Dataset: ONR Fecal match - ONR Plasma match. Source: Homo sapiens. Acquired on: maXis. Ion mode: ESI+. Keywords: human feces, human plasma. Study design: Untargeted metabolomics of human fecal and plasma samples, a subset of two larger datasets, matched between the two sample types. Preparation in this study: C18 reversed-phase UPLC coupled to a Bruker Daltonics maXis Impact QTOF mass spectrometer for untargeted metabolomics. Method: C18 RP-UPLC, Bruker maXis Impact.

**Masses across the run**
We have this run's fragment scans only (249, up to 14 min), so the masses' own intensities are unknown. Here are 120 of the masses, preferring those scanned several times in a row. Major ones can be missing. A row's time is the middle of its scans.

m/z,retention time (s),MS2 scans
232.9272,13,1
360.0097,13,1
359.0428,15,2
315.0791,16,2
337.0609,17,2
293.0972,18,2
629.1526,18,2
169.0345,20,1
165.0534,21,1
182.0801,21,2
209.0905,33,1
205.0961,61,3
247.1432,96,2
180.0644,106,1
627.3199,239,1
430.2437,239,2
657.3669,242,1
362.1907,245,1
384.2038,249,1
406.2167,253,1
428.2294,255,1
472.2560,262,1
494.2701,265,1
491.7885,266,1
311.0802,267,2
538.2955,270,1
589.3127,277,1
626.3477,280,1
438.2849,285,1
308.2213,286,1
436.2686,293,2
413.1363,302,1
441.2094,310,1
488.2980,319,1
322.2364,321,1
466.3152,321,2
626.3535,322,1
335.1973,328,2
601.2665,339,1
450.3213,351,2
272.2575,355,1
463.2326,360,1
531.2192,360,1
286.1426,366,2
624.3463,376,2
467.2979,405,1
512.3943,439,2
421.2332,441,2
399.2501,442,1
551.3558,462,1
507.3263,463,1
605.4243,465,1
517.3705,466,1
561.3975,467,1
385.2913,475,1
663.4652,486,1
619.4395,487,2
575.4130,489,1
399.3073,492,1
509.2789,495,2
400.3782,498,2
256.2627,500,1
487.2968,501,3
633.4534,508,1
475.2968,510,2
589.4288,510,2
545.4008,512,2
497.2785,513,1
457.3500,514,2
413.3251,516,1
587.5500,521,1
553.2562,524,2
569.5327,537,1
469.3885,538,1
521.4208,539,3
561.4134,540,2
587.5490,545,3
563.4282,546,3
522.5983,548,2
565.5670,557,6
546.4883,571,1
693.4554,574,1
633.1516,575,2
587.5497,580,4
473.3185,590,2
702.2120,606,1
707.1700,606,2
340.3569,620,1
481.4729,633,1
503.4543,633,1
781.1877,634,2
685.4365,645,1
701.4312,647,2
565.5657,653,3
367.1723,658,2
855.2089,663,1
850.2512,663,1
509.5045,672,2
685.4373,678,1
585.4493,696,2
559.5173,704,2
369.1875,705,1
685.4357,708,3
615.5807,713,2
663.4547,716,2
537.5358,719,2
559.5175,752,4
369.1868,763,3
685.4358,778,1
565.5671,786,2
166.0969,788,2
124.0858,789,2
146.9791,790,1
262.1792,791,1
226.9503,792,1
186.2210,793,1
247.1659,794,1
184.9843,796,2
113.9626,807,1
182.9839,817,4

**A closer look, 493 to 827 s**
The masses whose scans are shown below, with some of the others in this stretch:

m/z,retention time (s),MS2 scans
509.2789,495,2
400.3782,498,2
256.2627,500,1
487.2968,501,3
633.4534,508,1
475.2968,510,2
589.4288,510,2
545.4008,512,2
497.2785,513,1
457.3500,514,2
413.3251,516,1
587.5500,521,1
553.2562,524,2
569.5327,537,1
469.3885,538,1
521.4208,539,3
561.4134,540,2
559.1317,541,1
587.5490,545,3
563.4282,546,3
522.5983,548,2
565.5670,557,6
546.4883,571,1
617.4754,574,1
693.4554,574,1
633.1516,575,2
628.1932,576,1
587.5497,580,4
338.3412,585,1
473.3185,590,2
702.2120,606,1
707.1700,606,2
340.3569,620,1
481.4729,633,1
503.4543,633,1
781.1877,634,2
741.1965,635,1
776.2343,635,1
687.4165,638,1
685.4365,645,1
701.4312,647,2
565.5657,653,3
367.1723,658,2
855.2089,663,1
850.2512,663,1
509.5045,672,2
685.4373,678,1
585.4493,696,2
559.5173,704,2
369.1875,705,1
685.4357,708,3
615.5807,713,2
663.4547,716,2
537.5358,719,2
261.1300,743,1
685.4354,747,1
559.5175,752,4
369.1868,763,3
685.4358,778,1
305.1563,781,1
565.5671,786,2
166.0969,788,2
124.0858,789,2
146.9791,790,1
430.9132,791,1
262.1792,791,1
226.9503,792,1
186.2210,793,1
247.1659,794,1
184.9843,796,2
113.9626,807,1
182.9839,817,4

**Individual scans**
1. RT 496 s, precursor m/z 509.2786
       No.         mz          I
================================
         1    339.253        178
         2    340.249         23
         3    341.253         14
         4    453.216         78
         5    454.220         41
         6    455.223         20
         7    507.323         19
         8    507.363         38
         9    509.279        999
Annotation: Ion formula probably C29H43NaO4P+. This ion alone may not settle the call.

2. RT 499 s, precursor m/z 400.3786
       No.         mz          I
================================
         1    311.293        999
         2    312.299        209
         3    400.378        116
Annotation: Ion formula probably C24H50NO3+.
Annotated peaks:
- 400.378 = precursor
- 311.293 = C20H39O2+ (loss of C4H11NO)
Candidates for C24H50NO3 [M]+, with the chance of each:
- 2-hydroxyethyl-dimethyl-(2-octadecanoyloxyethyl)azanium, CCCCCCCCCCCCCCCCCC(=O)OCC[N+](C)(C)CCO: 0.45
- other: 0.55

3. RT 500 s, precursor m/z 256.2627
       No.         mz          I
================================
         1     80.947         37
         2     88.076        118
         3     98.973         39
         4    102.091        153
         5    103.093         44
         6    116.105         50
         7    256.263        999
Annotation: [M+H]+ of C16H33NO; probably Palmitamide, CCCCCCCCCCCCCCCC(N)=O or a near isomer. Class: Fatty Acyls.
Annotated peaks:
- 256.263 = precursor
- 116.105 = C6H14NO+
- 102.091 = C5H12NO+
- 88.076 = C4H10NO+

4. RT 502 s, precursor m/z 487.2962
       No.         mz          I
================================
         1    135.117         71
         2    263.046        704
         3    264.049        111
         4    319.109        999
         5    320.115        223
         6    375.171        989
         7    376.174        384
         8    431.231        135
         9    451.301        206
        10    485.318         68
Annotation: [M+H]+ of C29H43O4P; best candidate, uncertain: CC(C)(C)c1cc2c(c(C(C)(C)C)c1)OP(=O)(O)Oc1c(cc(C(C)(C)C)cc1C(C)(C)C)C2. Class: Organic phosphoric acids and derivatives.
Annotated peaks:
- 431.231 = C25H36O4P+ (loss of C4H8)
- 375.171 = C21H28O4P+
- 319.109 = C17H20O4P+
- 135.117 = C10H15+
Candidates for C29H43O4P [M+H]+, with the chance of each:
- CC(C)(C)c1cc2c(c(C(C)(C)C)c1)OP(=O)(O)Oc1c(cc(C(C)(C)C)cc1C(C)(C)C)C2: 0.57
- other: 0.43

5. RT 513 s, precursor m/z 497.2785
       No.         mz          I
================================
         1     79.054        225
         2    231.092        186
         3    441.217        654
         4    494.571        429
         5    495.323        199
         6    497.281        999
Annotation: C28H43NaO4P+; most likely C28H43O4P as [M+Na]+. No structure assigned. Class: Organic phosphoric acids and derivatives. This ion alone may not settle the call.
Annotated peaks:
- 497.281 = precursor
- 441.217 = C24H35NaO4P+ (loss of C4H8)
- 79.054 = C6H7+

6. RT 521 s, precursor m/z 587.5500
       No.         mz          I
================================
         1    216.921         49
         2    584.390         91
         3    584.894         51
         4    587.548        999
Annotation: Composition C36H72N2NaO2+; not identified further. This ion alone may not settle the call.

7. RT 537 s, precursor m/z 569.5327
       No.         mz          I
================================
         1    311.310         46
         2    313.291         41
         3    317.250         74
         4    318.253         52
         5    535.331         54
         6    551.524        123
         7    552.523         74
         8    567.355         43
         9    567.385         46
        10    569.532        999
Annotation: Formula candidates: C36H73O2S+ 0.12. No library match.

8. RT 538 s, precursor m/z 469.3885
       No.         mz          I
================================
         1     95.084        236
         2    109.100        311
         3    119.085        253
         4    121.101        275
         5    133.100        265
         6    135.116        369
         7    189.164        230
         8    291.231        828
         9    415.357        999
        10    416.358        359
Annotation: Ion formula probably C28H53O5+. This scan alone may not settle the call.
Annotated peaks:
- 415.357 = C28H47O2+ (loss of 3 H2O)
- 189.164 = C14H21+
- 135.116 = C10H15+
- 133.100 = C10H13+
- 121.101 = C9H13+
- 119.085 = C9H11+
- 109.100 = C8H13+
- 95.084 = C7H11+

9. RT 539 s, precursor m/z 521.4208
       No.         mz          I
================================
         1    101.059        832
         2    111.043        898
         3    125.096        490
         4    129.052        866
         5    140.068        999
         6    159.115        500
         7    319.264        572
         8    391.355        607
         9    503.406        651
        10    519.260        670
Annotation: Ion formula probably C32H57O5+. This scan alone may not settle the call.
Annotated peaks:
- 503.406 = C32H55O4+ (loss of H2O)
- 391.355 = C26H47O2+
- 159.115 = C12H15+
- 129.052 = C6H9O3+
- 125.096 = C8H13O+
- 111.043 = C6H7O2+
- 101.059 = C5H9O2+

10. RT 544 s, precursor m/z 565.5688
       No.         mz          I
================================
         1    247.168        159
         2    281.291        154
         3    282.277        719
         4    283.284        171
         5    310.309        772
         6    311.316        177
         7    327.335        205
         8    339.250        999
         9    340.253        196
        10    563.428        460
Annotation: Composition C36H73N2O2+; not identified further. Class: Fatty Acyls.
Annotated peaks:
- 327.335 = C20H43N2O+
- 310.309 = C20H40NO+
- 282.277 = C18H36NO+
- 281.291 = C18H37N2+

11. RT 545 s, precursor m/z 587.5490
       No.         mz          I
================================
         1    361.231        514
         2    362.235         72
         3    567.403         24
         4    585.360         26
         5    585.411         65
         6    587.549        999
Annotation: Composition C36H72N2NaO2+; not identified further. This ion alone may not settle the call.

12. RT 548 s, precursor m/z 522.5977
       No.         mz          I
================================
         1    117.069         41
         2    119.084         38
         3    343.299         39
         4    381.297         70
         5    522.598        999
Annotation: Ion formula probably C36H76N+.

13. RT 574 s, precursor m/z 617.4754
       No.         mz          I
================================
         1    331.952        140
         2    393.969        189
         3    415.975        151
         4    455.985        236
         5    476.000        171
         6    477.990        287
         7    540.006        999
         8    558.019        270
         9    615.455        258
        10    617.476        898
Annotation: Ion formula probably C36H66NaO6+. This scan alone may not settle the call. Much of the strong signal is not assigned to this ion.

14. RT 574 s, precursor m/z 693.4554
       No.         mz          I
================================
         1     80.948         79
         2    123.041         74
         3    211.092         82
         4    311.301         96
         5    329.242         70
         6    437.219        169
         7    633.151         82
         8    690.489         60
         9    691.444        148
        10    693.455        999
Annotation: Composition C37H66NaO10+; not identified further. This scan alone may not settle the call.

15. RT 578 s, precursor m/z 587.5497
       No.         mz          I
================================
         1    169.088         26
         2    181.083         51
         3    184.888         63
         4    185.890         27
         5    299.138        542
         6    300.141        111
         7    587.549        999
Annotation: Composition C36H72N2NaO2+; not identified further. This ion alone may not settle the call.

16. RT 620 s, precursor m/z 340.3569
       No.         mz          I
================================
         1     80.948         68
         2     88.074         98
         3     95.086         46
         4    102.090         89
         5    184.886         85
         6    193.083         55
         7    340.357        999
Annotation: C22H46NO+; most likely C22H45NO as [M+H]+. No structure assigned. This scan alone may not settle the call.
Annotated peaks:
- 340.357 = precursor
- 102.090 = C5H12NO+
- 95.086 = C7H11+
- 88.074 = C4H10NO+
Candidates for C22H45NO [M+H]+, with the chance of each:
- Docosanamide, CCCCCCCCCCCCCCCCCCCCCC(N)=O: 0.29
- 4-octadecylmorpholine, CCCCCCCCCCCCCCCCCCN1CCOCC1: 0.24
- 4-(16-methylheptadecyl)morpholine, CC(C)CCCCCCCCCCCCCCCN1CCOCC1: 0.06
- other: 0.41

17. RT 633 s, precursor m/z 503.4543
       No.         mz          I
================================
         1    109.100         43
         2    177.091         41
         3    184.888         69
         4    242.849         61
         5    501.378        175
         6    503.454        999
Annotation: Composition C30H60N2NaO2+; not identified further. This ion alone may not settle the call.

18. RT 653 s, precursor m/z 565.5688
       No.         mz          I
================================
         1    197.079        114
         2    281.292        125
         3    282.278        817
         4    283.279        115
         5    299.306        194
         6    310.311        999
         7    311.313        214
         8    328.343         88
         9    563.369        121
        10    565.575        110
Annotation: [M+H]+ of C36H72N2O2; a weak lead is N-[2-(hexadecanoylamino)ethyl]octadecanamide, CCCCCCCCCCCCCCCCCC(=O)NCCNC(=O)CCCCCCCCCCCCCCC or something close to it.
Annotated peaks:
- 310.311 = C20H40NO+
- 299.306 = C18H39N2O+
- 282.278 = C18H36NO+
- 281.292 = C18H37N2+
Candidates for C36H72N2O2 [M+H]+, with the chance of each:
- N-[2-(hexadecanoylamino)ethyl]octadecanamide, CCCCCCCCCCCCCCCCCC(=O)NCCNC(=O)CCCCCCCCCCCCCCC: 0.42
- other: 0.58

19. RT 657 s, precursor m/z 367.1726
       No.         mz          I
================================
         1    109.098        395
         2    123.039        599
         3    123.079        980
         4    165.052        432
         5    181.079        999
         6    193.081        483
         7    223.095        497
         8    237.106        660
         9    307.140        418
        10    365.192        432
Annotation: Ion formula probably C19H27O7+. Much of the strong signal is not assigned to this ion.

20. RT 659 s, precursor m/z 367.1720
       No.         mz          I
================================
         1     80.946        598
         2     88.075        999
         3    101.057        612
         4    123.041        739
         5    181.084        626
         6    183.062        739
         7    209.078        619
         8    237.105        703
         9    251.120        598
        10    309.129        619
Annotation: Ion formula probably C17H28NaO7+. This spectrum alone may not be enough to confirm it.

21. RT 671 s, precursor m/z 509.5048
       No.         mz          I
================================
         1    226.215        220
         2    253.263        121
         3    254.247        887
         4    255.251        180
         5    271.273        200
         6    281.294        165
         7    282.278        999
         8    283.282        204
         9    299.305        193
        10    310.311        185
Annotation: [M+H]+ of C32H64N2O2; a weak lead is N-[2-(tetradecanoylamino)ethyl]hexadecanamide, CCCCCCCCCCCCCCCC(=O)NCCNC(=O)CCCCCCCCCCCCC or something close to it. Class: Fatty Acyls.
Annotated peaks:
- 310.311 = C20H40NO+
- 299.305 = C18H39N2O+
- 282.278 = C18H36NO+
- 281.294 = C18H37N2+
- 271.273 = C16H35N2O+
- 254.247 = C16H32NO+
- 253.263 = C16H33N2+
- 226.215 = C14H28NO+

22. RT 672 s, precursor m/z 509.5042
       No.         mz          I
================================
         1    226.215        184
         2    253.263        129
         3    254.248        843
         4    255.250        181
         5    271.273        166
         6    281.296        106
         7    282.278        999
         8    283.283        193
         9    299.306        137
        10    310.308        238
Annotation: [M+H]+ of C32H64N2O2; a weak lead is N-[2-(tetradecanoylamino)ethyl]hexadecanamide, CCCCCCCCCCCCCCCC(=O)NCCNC(=O)CCCCCCCCCCCCC or something close to it. Class: Fatty Acyls.
Annotated peaks:
- 310.308 = C20H40NO+
- 299.306 = C18H39N2O+
- 282.278 = C18H36NO+
- 281.296 = C18H37N2+
- 271.273 = C16H35N2O+
- 254.248 = C16H32NO+
- 253.263 = C16H33N2+
- 226.215 = C14H28NO+

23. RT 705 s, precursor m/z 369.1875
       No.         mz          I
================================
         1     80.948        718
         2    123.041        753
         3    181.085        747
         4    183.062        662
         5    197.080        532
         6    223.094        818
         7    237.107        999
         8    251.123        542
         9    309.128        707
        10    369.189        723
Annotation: Ion formula probably C19H29O7+. This spectrum alone may not be enough to confirm it.

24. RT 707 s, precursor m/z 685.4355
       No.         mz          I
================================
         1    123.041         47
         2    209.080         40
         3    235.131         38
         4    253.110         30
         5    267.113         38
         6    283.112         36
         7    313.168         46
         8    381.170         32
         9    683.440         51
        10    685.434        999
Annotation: Ion formula probably C42H63NaO4P+. This ion alone may not settle the call.

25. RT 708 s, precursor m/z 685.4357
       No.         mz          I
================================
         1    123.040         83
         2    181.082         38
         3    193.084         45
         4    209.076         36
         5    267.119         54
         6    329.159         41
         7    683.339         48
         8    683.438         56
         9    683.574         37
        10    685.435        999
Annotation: Ion formula probably C42H63NaO4P+. This ion alone may not settle the call.

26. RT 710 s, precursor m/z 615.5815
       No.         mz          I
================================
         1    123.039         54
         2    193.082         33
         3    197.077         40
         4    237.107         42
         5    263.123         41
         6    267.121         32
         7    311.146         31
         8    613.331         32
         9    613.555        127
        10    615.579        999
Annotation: Ion formula probably C38H76N2NaO2+. This ion alone may not settle the call.

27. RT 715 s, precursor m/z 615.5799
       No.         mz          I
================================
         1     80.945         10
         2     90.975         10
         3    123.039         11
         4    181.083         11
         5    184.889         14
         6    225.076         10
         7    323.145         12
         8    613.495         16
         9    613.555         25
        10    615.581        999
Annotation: Ion formula probably C38H76N2NaO2+. This ion alone may not settle the call.

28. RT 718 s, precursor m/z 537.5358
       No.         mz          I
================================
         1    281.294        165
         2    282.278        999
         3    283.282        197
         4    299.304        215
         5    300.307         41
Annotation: [M+H]+ of C34H68N2O2; a weak lead is N-[2-(hexadecanoylamino)ethyl]hexadecanamide, CCCCCCCCCCCCCCCC(=O)NCCNC(=O)CCCCCCCCCCCCCCC or something close to it. Class: Fatty Acyls.
Annotated peaks:
- 299.304 = C18H39N2O+
- 282.278 = C18H36NO+
- 281.294 = C18H37N2+

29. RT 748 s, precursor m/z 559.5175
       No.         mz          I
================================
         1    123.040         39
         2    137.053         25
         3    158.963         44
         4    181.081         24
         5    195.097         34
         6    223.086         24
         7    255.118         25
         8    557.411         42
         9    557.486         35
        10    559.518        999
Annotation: Likely inorganic or metal-containing ion. This scan alone may not settle the call.

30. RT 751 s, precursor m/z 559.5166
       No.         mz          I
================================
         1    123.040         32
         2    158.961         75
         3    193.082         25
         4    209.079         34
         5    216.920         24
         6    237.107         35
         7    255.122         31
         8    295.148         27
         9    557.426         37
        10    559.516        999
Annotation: Likely inorganic or metal-containing ion. This scan alone may not settle the call.

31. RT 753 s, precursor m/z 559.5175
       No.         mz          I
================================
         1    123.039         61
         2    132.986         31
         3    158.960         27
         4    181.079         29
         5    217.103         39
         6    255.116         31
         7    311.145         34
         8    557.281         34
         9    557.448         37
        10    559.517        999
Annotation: Likely inorganic or metal-containing ion. This scan alone may not settle the call.

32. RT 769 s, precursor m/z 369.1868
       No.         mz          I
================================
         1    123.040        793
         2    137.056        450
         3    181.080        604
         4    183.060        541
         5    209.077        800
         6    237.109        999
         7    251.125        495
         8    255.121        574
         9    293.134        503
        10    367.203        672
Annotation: Ion formula probably C19H29O7+. This spectrum alone may not be enough to confirm it.

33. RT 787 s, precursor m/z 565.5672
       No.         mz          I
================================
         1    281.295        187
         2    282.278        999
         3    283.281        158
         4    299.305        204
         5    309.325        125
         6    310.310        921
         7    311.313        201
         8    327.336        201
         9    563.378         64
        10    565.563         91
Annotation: [M+H]+ of C36H72N2O2; a weak lead is N-[2-(hexadecanoylamino)ethyl]octadecanamide, CCCCCCCCCCCCCCCCCC(=O)NCCNC(=O)CCCCCCCCCCCCCCC or something close to it. Class: Fatty Acyls.
Annotated peaks:
- 565.563 = precursor
- 327.336 = C20H43N2O+
- 310.310 = C20H40NO+
- 309.325 = C20H41N2+
- 299.305 = C18H39N2O+
- 282.278 = C18H36NO+
- 281.295 = C18H37N2+
Candidates for C36H72N2O2 [M+H]+, with the chance of each:
- N-[2-(hexadecanoylamino)ethyl]octadecanamide, CCCCCCCCCCCCCCCCCC(=O)NCCNC(=O)CCCCCCCCCCCCCCC: 0.43
- other: 0.57

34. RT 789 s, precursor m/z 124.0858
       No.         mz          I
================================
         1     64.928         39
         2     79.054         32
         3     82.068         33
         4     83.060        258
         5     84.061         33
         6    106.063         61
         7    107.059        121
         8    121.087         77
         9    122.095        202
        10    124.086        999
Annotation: Composition C6H10N3+; not identified further.

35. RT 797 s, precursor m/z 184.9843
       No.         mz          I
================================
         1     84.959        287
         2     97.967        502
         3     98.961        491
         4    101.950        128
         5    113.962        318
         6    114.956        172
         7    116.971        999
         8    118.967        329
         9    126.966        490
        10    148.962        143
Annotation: Likely inorganic or metal-containing ion.

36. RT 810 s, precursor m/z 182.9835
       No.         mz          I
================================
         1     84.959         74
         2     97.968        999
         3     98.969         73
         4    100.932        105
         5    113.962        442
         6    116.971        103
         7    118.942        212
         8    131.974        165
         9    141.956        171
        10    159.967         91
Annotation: Likely inorganic or metal-containing ion.

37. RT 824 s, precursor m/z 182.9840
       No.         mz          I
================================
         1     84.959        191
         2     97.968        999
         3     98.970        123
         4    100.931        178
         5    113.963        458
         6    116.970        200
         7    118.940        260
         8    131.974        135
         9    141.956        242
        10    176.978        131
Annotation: Likely inorganic or metal-containing ion.

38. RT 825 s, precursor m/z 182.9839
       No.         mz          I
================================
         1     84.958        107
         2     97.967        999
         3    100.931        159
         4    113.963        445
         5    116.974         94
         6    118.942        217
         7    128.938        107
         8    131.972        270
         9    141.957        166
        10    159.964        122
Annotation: Likely inorganic or metal-containing ion.

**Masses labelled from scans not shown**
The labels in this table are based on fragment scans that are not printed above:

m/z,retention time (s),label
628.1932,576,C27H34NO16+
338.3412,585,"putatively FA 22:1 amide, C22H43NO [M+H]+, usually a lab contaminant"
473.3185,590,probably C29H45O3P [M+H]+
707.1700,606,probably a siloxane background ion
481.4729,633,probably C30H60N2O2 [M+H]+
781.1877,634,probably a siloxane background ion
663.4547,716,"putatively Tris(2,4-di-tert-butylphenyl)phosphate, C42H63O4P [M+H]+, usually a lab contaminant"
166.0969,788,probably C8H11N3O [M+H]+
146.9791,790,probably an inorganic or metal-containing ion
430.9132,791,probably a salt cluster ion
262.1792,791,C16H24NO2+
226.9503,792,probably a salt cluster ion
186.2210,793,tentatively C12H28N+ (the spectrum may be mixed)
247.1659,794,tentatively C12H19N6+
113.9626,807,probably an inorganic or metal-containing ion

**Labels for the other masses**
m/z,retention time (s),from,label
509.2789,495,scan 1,tentatively C29H43NaO4P+
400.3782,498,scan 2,tentatively C24H50NO3+
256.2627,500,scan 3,"likely Palmitamide or an isomer, C16H33NO [M+H]+, usually a lab contaminant"
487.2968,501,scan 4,"tentatively CC(C)(C)c1cc2c(c(C(C)(C)C)c1)OP(=O)(O)Oc1c(cc(C(C)(C)C)cc1C(C)(C)C)C2, C29H43O4P [M+H]+, usually a lab contaminant"
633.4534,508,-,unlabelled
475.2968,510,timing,probably [M+H]+ of the molecule that gives 497.2785 (C28H43O4P)
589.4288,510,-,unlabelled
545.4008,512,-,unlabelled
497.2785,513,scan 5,probably C28H43O4P [M+Na]+
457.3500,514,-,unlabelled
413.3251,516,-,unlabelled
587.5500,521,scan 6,probably C36H72N2NaO2+
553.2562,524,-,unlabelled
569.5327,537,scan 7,unlabelled
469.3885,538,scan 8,tentatively C28H53O5+
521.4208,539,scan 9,tentatively C32H57O5+
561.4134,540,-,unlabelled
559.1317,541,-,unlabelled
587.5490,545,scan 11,probably C36H72N2NaO2+
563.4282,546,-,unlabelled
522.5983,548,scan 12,tentatively C36H76N+
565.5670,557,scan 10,C36H73N2O2+
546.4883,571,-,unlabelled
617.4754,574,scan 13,tentatively C36H66NaO6+ (the spectrum may be mixed)
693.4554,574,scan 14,probably C37H66NaO10+
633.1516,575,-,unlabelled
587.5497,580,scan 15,probably C36H72N2NaO2+
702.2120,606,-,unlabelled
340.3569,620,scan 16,probably C22H45NO [M+H]+
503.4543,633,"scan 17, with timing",probably [M+Na]+ of the molecule that gives 481.4729 (C30H60N2O2)
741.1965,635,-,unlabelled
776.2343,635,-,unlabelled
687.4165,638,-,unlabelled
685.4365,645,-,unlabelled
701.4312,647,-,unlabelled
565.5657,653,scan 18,"tentatively N-[2-(hexadecanoylamino)ethyl]octadecanamide or an isomer, C36H72N2O2 [M+H]+, usually a lab contaminant"
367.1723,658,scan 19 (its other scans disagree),tentatively C19H27O7+ (the spectrum may be mixed)
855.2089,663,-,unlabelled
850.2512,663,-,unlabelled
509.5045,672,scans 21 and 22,"tentatively N-[2-(tetradecanoylamino)ethyl]hexadecanamide or an isomer, C32H64N2O2 [M+H]+, usually a lab contaminant"
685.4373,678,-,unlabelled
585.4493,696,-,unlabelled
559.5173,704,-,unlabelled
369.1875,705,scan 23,tentatively C19H29O7+
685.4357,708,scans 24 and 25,tentatively C42H63NaO4P+
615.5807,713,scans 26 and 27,tentatively C38H76N2NaO2+
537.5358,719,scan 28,"tentatively N-[2-(hexadecanoylamino)ethyl]hexadecanamide or an isomer, C34H68N2O2 [M+H]+, usually a lab contaminant"
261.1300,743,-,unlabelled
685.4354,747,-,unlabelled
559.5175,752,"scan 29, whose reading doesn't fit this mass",unlabelled
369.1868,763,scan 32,tentatively C19H29O7+
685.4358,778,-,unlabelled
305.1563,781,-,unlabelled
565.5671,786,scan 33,"tentatively N-[2-(hexadecanoylamino)ethyl]octadecanamide or an isomer, C36H72N2O2 [M+H]+, usually a lab contaminant"
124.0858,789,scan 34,probably C6H10N3+
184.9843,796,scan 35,probably an inorganic or metal-containing ion
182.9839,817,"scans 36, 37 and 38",probably an inorganic or metal-containing ion

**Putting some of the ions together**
- At 513 s, 2 masses probably come from one molecule, C28H43O4P: 497.2785 [M+Na]+ and 475.2968 [M+H]+.
- At 633 s, 2 masses probably come from one molecule, C30H60N2O2: 481.4729 [M+H]+ and 503.4543 [M+Na]+.